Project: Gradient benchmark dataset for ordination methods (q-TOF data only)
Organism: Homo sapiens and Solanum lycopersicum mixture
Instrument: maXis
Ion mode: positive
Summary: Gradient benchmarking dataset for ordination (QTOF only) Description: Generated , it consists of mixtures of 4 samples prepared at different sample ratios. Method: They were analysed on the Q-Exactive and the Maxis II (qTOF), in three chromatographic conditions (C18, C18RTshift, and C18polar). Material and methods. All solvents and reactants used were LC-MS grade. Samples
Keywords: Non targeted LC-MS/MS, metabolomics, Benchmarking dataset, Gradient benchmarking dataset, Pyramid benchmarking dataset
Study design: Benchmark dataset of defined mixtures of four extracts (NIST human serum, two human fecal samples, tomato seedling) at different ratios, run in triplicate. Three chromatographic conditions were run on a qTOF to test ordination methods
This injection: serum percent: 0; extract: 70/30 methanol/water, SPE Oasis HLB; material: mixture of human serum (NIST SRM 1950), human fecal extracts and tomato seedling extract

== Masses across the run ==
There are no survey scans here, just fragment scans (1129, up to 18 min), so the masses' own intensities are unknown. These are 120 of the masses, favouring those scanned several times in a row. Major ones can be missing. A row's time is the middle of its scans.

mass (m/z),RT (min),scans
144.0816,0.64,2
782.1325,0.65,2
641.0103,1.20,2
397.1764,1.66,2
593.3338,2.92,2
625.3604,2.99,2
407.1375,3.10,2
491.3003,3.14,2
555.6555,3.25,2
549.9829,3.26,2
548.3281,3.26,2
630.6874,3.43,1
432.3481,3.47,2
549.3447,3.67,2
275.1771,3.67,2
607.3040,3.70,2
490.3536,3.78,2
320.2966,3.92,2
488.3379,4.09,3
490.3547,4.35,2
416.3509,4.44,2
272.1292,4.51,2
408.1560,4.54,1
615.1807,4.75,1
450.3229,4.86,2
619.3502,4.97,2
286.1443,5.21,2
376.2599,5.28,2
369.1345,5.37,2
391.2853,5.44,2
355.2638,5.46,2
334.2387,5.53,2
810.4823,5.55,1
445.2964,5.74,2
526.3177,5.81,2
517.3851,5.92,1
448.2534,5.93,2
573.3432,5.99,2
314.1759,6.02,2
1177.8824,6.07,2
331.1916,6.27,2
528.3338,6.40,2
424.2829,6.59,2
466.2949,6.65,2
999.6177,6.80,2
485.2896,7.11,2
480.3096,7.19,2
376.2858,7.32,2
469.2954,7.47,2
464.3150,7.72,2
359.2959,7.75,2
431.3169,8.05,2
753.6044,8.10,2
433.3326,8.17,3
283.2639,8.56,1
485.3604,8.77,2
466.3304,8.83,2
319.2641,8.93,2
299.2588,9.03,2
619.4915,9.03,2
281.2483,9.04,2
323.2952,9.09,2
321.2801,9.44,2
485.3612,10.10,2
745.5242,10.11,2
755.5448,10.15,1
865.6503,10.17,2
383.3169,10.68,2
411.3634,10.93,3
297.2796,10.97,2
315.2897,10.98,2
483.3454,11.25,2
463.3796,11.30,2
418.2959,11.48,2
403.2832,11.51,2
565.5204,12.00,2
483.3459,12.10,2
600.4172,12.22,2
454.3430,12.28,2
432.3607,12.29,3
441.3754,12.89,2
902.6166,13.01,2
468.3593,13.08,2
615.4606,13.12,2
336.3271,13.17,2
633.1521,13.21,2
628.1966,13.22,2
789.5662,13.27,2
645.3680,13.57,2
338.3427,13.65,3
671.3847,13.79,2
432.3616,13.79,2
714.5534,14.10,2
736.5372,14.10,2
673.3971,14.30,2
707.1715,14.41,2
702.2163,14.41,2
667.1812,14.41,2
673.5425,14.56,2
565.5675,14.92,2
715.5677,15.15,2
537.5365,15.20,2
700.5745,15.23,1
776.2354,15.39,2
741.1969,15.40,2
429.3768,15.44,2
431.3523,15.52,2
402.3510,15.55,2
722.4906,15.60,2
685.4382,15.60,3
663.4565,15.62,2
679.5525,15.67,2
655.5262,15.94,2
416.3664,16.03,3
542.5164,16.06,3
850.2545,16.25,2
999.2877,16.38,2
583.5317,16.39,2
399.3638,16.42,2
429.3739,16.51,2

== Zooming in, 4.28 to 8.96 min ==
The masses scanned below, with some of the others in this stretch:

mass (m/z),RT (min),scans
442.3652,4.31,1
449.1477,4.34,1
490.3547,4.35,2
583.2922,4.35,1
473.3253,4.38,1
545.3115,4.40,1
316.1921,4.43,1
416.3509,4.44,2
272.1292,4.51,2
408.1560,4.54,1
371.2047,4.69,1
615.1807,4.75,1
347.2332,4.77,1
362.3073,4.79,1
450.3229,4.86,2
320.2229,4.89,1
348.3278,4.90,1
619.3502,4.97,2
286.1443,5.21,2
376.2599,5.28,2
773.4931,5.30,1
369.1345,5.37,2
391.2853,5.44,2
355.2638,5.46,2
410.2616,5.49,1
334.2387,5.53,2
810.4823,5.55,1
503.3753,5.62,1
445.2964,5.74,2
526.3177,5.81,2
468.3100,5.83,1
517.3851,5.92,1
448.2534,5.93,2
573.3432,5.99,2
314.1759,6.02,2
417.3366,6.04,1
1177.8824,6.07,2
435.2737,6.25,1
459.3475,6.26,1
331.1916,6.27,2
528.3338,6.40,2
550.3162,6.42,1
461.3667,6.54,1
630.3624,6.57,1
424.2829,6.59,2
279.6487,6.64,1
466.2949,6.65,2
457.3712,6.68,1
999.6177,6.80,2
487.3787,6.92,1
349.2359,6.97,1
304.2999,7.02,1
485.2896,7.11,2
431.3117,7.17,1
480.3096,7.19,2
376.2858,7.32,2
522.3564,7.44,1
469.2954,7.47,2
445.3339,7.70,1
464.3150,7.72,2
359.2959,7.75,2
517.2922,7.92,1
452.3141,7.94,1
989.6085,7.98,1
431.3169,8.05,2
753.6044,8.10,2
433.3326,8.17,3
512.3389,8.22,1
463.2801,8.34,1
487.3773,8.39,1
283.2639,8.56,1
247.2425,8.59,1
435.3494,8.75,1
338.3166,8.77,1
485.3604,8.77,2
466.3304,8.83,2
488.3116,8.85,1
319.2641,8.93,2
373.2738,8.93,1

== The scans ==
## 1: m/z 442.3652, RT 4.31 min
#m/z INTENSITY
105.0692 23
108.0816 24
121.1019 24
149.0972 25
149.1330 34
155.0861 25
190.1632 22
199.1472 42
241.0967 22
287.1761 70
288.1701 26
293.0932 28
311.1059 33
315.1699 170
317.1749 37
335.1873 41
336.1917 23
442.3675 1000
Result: Fragments with one fitting formula: 155.0861 C12H11+, 149.1330 C11H17+, 149.0972 C10H13O+, 121.1019 C9H13+, 108.0816 C7H10N+, 105.0692 C8H9+. Formula: undetermined. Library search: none.

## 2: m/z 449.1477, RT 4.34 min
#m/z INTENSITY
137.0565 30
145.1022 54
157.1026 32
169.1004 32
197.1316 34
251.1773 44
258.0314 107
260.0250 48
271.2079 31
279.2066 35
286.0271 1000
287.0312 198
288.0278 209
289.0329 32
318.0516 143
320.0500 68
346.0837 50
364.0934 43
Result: Likely formula C22H25ClN2O6 ([M+H]+, ion C22H26ClN2O6+). (p = 0.90).
Peak assignments: m/z 364.0934 C18H19ClNO5+ loss of C4H7NO | m/z 346.0837 C18H17ClNO4+ | m/z 318.0516 C16H13ClNO4+ | m/z 288.0278 C11H11ClNO6+ | m/z 286.0271 C15H9ClNO3+ | m/z 258.0314 C14H9ClNO2+ | m/z 145.1022 C11H13+
Candidates for C22H25ClN2O6 [M+H]+, with the chance of each: CCOC(=O)c1c(COCCNC(C)=O)nc(C)c(C(=O)OC)c1-c1ccccc1Cl (in silico) 0.22 | none of these 0.78

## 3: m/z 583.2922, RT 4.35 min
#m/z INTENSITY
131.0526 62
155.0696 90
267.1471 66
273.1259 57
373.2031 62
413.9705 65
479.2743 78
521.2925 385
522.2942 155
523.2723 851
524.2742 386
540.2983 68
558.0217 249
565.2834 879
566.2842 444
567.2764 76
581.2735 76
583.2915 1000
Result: Best ion formula, uncertain: C34H39N4O5+. (p = 0.79). Likely class: Tetrapyrroles and derivatives.
Peak assignments: m/z 583.2915 C34H39N4O5+ precursor | m/z 565.2834 C34H37N4O4+ loss of H2O | m/z 523.2723 C32H35N4O3+ loss of C2H4O2 | m/z 521.2925 C33H37N4O2+ loss of CH2O3 | m/z 155.0696 C8H11O3+

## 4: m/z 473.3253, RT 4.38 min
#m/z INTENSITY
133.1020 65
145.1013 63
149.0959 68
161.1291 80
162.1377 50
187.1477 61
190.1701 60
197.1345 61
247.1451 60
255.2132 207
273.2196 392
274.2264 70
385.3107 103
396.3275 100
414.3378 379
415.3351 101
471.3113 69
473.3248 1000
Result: Fragments with one fitting formula: 145.1013 C11H13+, 133.1020 C10H13+. Formula: undetermined. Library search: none.

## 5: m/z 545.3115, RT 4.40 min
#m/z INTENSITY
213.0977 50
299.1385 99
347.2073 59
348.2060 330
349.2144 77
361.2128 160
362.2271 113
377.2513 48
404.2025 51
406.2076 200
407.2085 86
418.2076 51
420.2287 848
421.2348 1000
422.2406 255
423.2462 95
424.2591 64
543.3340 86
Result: Best ion formula, uncertain: C32H41N4O4+. (p = 0.82). Likely class: Tetrapyrroles and derivatives.
Peak assignments: m/z 424.2591 C25H34N3O3+ | m/z 421.2348 C25H31N3O3+• | m/z 420.2287 C25H30N3O3+ | m/z 404.2025 C29H26NO+ | m/z 361.2128 C20H29N2O4+ | m/z 348.2060 C22H26N3O+ | m/z 347.2073 C18H27N4O3+ | m/z 299.1385 C17H19N2O3+ | m/z 213.0977 C8H13N4O3+

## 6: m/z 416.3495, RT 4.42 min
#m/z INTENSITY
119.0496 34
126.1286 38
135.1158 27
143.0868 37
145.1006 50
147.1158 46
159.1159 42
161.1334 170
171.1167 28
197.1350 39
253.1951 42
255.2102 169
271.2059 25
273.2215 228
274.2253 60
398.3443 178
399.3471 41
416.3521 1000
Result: Fragments with one fitting formula: 171.1167 C13H15+, 161.1334 C12H17+, 145.1006 C11H13+, 126.1286 C8H16N+. Formula: undetermined. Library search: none.

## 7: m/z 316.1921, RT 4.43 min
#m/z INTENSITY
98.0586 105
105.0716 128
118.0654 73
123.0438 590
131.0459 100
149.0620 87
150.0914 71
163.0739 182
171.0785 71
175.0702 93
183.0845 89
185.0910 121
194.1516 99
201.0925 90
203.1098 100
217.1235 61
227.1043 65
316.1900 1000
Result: Best ion formula, uncertain: C19H26NO3+.

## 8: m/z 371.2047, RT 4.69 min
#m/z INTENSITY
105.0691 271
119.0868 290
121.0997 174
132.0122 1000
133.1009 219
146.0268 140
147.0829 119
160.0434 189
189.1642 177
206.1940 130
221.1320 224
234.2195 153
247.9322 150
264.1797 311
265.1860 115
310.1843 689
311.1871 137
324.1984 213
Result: Fragments with one fitting formula: 133.1009 C10H13+. Formula: undetermined. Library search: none.

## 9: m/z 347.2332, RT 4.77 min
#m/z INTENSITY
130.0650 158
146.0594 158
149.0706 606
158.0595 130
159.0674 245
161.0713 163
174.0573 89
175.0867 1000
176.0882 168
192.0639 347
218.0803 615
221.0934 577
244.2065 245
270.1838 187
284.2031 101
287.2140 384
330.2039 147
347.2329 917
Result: Likely formula C20H30N2O3 ([M+H]+, ion C20H31N2O3+). (p = 0.88).
Peak assignments: m/z 347.2329 C20H31N2O3+ precursor | m/z 270.1838 C18H24NO+ loss of C2H7NO2 | m/z 244.2065 C17H26N+ | m/z 221.0934 C11H13N2O3+ | m/z 218.0803 C12H12NO3+ | m/z 175.0867 C10H11N2O+ | m/z 161.0713 C9H9N2O+ | m/z 159.0674 C10H9NO+• | m/z 158.0595 C10H8NO+ | m/z 149.0706 C8H9N2O+ | m/z 146.0594 C9H8NO+ | m/z 130.0650 C9H8N+

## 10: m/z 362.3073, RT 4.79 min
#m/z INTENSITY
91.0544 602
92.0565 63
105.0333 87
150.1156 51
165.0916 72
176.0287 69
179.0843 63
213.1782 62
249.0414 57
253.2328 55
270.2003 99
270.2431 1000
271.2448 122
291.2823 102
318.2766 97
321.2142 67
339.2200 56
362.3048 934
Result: Composition C23H40NO2+; not identified further. A better scan would help confirm this. (p = 0.92).
Peak assignments: m/z 362.3048 C23H40NO2+ precursor | m/z 270.2431 C16H32NO2+ loss of C7H8 | m/z 165.0916 C10H13O2+ | m/z 105.0333 C7H5O+ | m/z 91.0544 C7H7+
Candidates for C23H40NO2 [M]+, with the chance of each: Benzyl-(1-ethoxycarbonyl-undecyl)-dimethyl-ammonium, CCCCCCCCCCC(C(=O)OCC)[N+](C)(C)Cc1ccccc1 0.16 | none of these 0.84

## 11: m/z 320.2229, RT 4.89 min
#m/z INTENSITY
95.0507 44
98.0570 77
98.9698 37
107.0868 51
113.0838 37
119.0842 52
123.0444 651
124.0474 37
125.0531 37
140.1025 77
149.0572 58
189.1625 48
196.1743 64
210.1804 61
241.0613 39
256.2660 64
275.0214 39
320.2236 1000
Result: Composition C19H30NO3+; not identified further. (p = 0.95).
Peak assignments: m/z 320.2236 C19H30NO3+ precursor | m/z 123.0444 C7H7O2+

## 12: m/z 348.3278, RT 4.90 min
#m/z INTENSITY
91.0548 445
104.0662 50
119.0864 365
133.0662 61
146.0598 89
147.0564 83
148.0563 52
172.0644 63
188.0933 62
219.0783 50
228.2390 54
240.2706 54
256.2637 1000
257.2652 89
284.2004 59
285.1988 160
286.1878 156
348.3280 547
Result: Composition C23H42NO+; not identified further. (p = 0.92). Likely class: Benzene and substituted derivatives.
Peak assignments: m/z 348.3280 C23H42NO+ precursor | m/z 256.2637 C16H34NO+ loss of C7H8 | m/z 119.0864 C9H11+ | m/z 91.0548 C7H7+

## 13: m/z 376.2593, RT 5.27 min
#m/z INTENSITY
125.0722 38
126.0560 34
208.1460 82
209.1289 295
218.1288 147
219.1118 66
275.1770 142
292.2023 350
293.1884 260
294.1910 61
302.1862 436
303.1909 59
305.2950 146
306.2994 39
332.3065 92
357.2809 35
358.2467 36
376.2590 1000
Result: Tentatively CC(C)(C)C(=O)Nc1cc(NC(=O)C(C)(C)C)cc(NC(=O)C(C)(C)C)c1 or a related isomer (C21H33N3O3, [M+H]+). (p = 0.52). Likely class: Benzene and substituted derivatives.
Peak assignments: m/z 376.2590 C21H34N3O3+ precursor | m/z 302.1862 C17H24N3O2+ loss of C4H10O | m/z 292.2023 C16H26N3O2+ loss of C5H8O | m/z 275.1770 C16H23N2O2+ | m/z 219.1118 C12H15N2O2+ | m/z 218.1288 C12H16N3O+ | m/z 209.1289 C11H17N2O2+ | m/z 126.0560 C6H8NO2+
Candidates for C21H33N3O3 [M+H]+, with the chance of each: CC(C)(C)C(=O)Nc1cc(NC(=O)C(C)(C)C)cc(NC(=O)C(C)(C)C)c1 0.40 | none of these 0.60

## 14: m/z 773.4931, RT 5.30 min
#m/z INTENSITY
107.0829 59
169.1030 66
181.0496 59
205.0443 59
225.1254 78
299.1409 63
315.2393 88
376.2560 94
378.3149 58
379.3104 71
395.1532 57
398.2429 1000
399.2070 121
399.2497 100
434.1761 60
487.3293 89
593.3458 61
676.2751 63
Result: Appears at about the same time as scan 13, and the two masses fit one molecule, C21H33N3O3, as [M+H]+ there and [2M+Na]+ here. [2M+Na]+ of C21H33N3O3; best candidate, uncertain: CC(C)(C)C(=O)Nc1cc(NC(=O)C(C)(C)C)cc(NC(=O)C(C)(C)C)c1. (p = 0.56). Likely class: Benzene and substituted derivatives. Another ion of the same compound would help confirm this.
Peak assignments: m/z 225.1254 C14H18NaO+

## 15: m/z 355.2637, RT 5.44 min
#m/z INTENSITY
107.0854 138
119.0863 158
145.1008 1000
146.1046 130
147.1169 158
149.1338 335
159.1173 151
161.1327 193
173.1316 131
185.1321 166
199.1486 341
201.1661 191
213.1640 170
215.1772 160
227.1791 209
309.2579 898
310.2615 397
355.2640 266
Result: Composition C24H35O2+; not identified further. (p = 1.00). Likely class: Steroids and steroid derivatives. Possibly formed in the source.
Peak assignments: m/z 355.2640 C24H35O2+ precursor | m/z 309.2579 C23H33+ loss of CH2O2 | m/z 227.1791 C17H23+ | m/z 213.1640 C16H21+ | m/z 199.1486 C15H19+ | m/z 185.1321 C14H17+ | m/z 173.1316 C13H17+ | m/z 161.1327 C12H17+ | m/z 159.1173 C12H15+ | m/z 147.1169 C11H15+ | m/z 145.1008 C11H13+ | m/z 119.0863 C9H11+ | m/z 107.0854 C8H11+

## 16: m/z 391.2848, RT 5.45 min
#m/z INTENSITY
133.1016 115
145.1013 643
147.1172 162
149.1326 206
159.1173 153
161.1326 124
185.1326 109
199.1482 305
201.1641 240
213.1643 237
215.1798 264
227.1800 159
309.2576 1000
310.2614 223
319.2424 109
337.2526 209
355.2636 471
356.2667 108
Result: [M+H]+ of 12-Ketolithocholic acid (C24H38O4); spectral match. CC(CCC(=O)O)C1CCC2C3CCC4CC(O)CCC4(C)C3CC(=O)C12C Regioisomers cannot be ruled out by MS2. Compound class: Steroids and steroid derivatives.
Peak assignments: m/z 355.2636 C24H35O2+ loss of 2 H2O | m/z 337.2526 C24H33O+ loss of 3 H2O | m/z 319.2424 C24H31+ | m/z 309.2576 C23H33+ | m/z 227.1800 C17H23+ | m/z 215.1798 C16H23+ | m/z 213.1643 C16H21+ | m/z 201.1641 C15H21+ | m/z 199.1482 C15H19+ | m/z 185.1326 C14H17+ | m/z 161.1326 C12H17+ | m/z 159.1173 C12H15+ | m/z 149.1326 C11H17+ | m/z 147.1172 C11H15+ | m/z 145.1013 C11H13+ | m/z 133.1016 C10H13+

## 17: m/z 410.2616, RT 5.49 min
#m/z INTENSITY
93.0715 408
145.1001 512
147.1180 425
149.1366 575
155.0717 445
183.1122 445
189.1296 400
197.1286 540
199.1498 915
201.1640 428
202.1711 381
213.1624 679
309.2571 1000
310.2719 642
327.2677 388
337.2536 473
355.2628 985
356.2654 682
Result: Formula: undetermined. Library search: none.

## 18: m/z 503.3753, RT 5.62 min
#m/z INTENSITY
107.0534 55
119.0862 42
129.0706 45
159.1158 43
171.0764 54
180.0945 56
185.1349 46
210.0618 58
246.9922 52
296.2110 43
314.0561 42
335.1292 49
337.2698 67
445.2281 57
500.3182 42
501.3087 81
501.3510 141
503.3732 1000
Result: Best ion formula, uncertain: C31H51O5+.

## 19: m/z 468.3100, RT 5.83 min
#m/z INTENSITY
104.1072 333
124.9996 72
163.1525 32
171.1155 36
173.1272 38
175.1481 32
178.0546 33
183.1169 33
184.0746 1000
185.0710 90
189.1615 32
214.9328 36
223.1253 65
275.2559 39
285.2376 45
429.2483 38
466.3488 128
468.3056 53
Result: Level 3: LPC 14:0 | C22H46NO7P | [M+H]+. Branching and the place of the chain on the backbone are not determined.
Peak assignments: m/z 468.3056 C22H47NO7P+ precursor | m/z 184.0746 C5H15NO4P+ | m/z 124.9996 C2H6O4P+ | m/z 104.1072 C5H14NO+

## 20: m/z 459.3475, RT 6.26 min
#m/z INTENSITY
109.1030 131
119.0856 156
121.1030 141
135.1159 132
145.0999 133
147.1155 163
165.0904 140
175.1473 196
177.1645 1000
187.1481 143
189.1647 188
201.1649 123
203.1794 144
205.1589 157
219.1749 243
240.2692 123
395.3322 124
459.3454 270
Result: Likely formula C29H46O4 ([M+H]+, ion C29H47O4+). (p = 0.91). Likely class: Prenol lipids.
Peak assignments: m/z 459.3454 C29H47O4+ precursor | m/z 395.3322 C28H43O+ loss of CH2O2 + H2O | m/z 219.1749 C15H23O+ | m/z 205.1589 C14H21O+ | m/z 203.1794 C15H23+ | m/z 201.1649 C15H21+ | m/z 189.1647 C14H21+ | m/z 187.1481 C14H19+ | m/z 177.1645 C13H21+ | m/z 175.1473 C13H19+ | m/z 165.0904 C10H13O2+ | m/z 135.1159 C10H15+ | m/z 119.0856 C9H11+

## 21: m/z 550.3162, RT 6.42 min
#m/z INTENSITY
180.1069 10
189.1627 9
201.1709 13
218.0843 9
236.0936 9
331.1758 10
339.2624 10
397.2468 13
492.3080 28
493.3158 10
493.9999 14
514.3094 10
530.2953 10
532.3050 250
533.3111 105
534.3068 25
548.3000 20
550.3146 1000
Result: Likely formula C31H45NO6 ([M+Na]+, ion C31H45NNaO6+). (p = 0.91). Likely class: Steroids and steroid derivatives.
Peak assignments: m/z 550.3146 C31H45NNaO6+ precursor | m/z 532.3050 C31H43NNaO5+ loss of H2O
Candidates for C31H45NO6 [M+Na]+, with the chance of each: CC(CCC(=O)Nc1ccc(O)c(C(=O)O)c1)C1CCC2C3CCC4CC(O)CCC4(C)C3CC(O)C12C (in silico) 0.14 | CC(CCC(=O)Nc1ccc(O)c(C(=O)O)c1)C1CCC2C3C(O)CC4CC(O)CCC4(C)C3CCC12C 0.10 | none of these 0.76

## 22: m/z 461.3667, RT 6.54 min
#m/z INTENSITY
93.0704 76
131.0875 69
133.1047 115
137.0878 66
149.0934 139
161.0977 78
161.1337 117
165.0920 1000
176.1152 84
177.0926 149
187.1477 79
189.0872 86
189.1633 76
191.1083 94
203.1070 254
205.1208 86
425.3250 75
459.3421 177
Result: Likely formula C29H48O4 ([M+H]+, ion C29H49O4+). A better scan would help confirm this. (p = 0.72).
Peak assignments: m/z 203.1070 C13H15O2+ | m/z 189.1633 C14H21+ | m/z 187.1477 C14H19+ | m/z 165.0920 C10H13O2+ | m/z 161.1337 C12H17+ | m/z 93.0704 C7H9+
Candidates for C29H48O4 [M+H]+, with the chance of each: 13'-carboxy-alpha-tocopherol, Cc1c(C)c2c(c(C)c1O)CCC(C)(CCCC(C)CCCC(C)CCCC(C)C(=O)O)O2 0.32 | none of these 0.68

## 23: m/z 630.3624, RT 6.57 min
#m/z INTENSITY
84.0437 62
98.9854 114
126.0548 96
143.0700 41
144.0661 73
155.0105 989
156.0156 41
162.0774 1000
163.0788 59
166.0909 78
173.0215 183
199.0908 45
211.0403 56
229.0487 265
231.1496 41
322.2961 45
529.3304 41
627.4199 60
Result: Fragments with one fitting formula: 144.0661 C6H10NO3+, 84.0437 C4H6NO+. Formula: undetermined. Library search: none.

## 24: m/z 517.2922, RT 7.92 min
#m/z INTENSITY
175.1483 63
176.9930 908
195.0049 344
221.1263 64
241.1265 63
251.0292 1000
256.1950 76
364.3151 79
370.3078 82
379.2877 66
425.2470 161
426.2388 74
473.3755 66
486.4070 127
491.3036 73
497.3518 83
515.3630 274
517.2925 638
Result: Tentatively the lipid LPG O-18:2 (C24H47O8P, [M+Na]+). A better scan would help confirm this. (p = 0.61).
Peak assignments: m/z 517.2925 C24H47NaO8P+ precursor | m/z 425.2470 C23H38O5P+ | m/z 251.0292 C6H13NaO7P+ | m/z 176.9930 C3H7NaO5P+ | m/z 175.1483 C13H19+

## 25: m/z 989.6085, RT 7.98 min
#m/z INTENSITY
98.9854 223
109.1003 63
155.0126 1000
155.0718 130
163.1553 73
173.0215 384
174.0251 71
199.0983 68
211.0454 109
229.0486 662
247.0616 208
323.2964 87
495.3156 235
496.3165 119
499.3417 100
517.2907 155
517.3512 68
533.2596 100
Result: Appears at about the same time as scan 24, and together they fit one molecule, C24H47O8P, as [M+Na]+ there and [2M+H]+ here. Tentatively the lipid LPG O-18:2 (C24H47O8P, [2M+H]+). Another ion of the same compound would help confirm this. (p = 0.54).
Peak assignments: m/z 323.2964 C21H39O2+ | m/z 247.0616 C13H11O5+ | m/z 211.0454 C6H11O8+ | m/z 173.0215 C3H10O6P+ | m/z 109.1003 C8H13+

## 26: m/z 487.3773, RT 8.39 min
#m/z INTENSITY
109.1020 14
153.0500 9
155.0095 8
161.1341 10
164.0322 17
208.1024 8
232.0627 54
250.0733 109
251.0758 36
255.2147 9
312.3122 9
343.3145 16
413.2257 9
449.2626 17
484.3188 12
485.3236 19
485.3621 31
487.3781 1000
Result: Fragments with one fitting formula: 109.1020 C8H13+. Formula: undetermined. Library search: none.

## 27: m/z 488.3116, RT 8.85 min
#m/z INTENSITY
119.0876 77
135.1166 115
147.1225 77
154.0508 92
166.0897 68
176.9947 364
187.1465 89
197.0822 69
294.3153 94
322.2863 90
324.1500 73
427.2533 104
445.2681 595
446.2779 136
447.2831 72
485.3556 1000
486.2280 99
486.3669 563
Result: Best ion formula, uncertain: C23H48NNaO6P+. Some main peaks are unassigned, so the spectrum may be mixed.

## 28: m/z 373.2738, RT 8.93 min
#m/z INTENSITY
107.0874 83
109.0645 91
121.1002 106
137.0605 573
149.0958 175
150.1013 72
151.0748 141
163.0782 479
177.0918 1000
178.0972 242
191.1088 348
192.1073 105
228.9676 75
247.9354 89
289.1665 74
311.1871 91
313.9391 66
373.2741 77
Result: Best ion formula, uncertain: C24H37O3+. (p = 0.84).
Peak assignments: m/z 373.2741 C24H37O3+ precursor | m/z 177.0918 C11H13O2+ | m/z 151.0748 C9H11O2+ | m/z 149.0958 C10H13O+ | m/z 137.0605 C8H9O2+ | m/z 109.0645 C7H9O+

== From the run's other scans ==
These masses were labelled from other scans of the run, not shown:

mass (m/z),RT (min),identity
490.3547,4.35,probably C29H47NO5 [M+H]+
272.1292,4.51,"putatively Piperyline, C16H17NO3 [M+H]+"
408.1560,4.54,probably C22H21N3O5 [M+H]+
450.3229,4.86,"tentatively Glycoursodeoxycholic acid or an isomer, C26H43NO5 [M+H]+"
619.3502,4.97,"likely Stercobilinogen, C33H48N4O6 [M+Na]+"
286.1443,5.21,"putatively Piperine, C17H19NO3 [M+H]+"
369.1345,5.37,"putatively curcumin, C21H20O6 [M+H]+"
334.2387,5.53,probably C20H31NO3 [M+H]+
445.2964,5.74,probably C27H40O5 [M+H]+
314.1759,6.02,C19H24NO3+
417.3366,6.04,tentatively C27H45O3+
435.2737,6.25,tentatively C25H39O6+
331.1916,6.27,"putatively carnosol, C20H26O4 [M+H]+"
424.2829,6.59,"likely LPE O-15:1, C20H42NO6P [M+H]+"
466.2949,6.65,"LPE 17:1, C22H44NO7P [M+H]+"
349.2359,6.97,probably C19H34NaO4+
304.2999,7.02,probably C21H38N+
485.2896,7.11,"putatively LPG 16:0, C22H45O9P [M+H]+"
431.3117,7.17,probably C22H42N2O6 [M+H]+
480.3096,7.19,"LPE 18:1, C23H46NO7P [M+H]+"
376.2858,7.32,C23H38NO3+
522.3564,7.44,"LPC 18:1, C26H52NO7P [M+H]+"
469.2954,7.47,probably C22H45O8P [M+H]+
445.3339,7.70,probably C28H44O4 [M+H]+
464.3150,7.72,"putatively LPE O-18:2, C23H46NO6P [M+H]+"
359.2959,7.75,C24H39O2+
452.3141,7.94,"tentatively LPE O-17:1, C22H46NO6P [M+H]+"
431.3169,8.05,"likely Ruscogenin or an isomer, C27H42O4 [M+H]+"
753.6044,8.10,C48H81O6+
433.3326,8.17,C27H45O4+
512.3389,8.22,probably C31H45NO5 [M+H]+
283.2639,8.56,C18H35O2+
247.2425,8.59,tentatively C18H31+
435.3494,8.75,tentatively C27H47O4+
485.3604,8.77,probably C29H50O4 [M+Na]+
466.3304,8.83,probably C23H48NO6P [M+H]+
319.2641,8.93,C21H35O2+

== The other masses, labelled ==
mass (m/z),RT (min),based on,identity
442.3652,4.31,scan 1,no label
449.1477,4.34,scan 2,probably C22H25ClN2O6 [M+H]+
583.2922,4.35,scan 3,tentatively C34H39N4O5+
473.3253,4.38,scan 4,no label
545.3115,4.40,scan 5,tentatively C32H41N4O4+
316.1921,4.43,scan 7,tentatively C19H26NO3+
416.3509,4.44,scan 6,no label
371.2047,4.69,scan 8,no label
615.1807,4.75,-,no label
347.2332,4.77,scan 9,probably C20H30N2O3 [M+H]+
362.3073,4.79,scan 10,probably C23H40NO2+
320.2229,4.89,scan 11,C19H30NO3+
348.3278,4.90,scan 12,C23H42NO+
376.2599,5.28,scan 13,"tentatively CC(C)(C)C(=O)Nc1cc(NC(=O)C(C)(C)C)cc(NC(=O)C(C)(C)C)c1 or an isomer, C21H33N3O3 [M+H]+, usually a lab contaminant"
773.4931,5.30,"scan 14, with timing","probably [2M+Na]+ of the molecule that gives 376.2599 (C21H33N3O3), usually a lab contaminant"
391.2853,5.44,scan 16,"putatively 12-Ketolithocholic acid, C24H38O4 [M+H]+"
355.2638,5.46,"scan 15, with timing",probably [M+H-2H2O]+ of the molecule that gives 391.2853 (putatively 12-Ketolithocholic acid)
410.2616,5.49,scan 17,no label
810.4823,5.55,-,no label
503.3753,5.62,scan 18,tentatively C31H51O5+
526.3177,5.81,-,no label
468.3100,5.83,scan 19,"LPC 14:0, C22H46NO7P [M+H]+"
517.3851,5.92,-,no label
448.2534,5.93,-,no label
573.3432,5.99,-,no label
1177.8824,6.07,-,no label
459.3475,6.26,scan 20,probably C29H46O4 [M+H]+
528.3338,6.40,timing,probably [M+H]+ of the molecule that gives 550.3162 (C31H45NO6)
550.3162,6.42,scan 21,probably C31H45NO6 [M+Na]+
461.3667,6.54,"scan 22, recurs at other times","probably C29H48O4 [M+H]+ (perhaps background, or a peak's tail)"
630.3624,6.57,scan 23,no label
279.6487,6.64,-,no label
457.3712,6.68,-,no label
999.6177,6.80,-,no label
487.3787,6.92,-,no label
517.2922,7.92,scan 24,"tentatively LPG O-18:2, C24H47O8P [M+Na]+"
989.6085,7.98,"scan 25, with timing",probably [2M+H]+ of the molecule that gives 517.2922 (tentatively LPG O-18:2)
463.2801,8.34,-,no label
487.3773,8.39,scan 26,no label
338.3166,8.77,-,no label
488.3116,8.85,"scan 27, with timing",probably [M+Na]+ of the molecule that gives 466.3304 (C23H48NO6P)
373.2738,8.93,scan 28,tentatively C24H37O3+

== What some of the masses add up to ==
- At 5.28 min, 2 masses probably come from one molecule, tentatively CC(C)(C)C(=O)Nc1cc(NC(=O)C(C)(C)C)cc(NC(=O)C(C)(C)C)c1 or an isomer (C21H33N3O3), usually a lab contaminant: 376.2599 [M+H]+ and 773.4931 [2M+Na]+.
- At 5.44 min, 2 masses probably come from one molecule, putatively 12-Ketolithocholic acid (C24H38O4): 391.2853 [M+H]+ and 355.2638 [M+H-2H2O]+.
- At 6.42 min, 2 masses probably come from one molecule, C31H45NO6: 550.3162 [M+Na]+ and 528.3338 [M+H]+.
- At 7.92 min, 2 masses probably come from one molecule, tentatively LPG O-18:2 (C24H47O8P): 517.2922 [M+Na]+ and 989.6085 [2M+H]+.
- At 8.83 min, 2 masses probably come from one molecule, C23H48NO6P: 466.3304 [M+H]+ and 488.3116 [M+Na]+.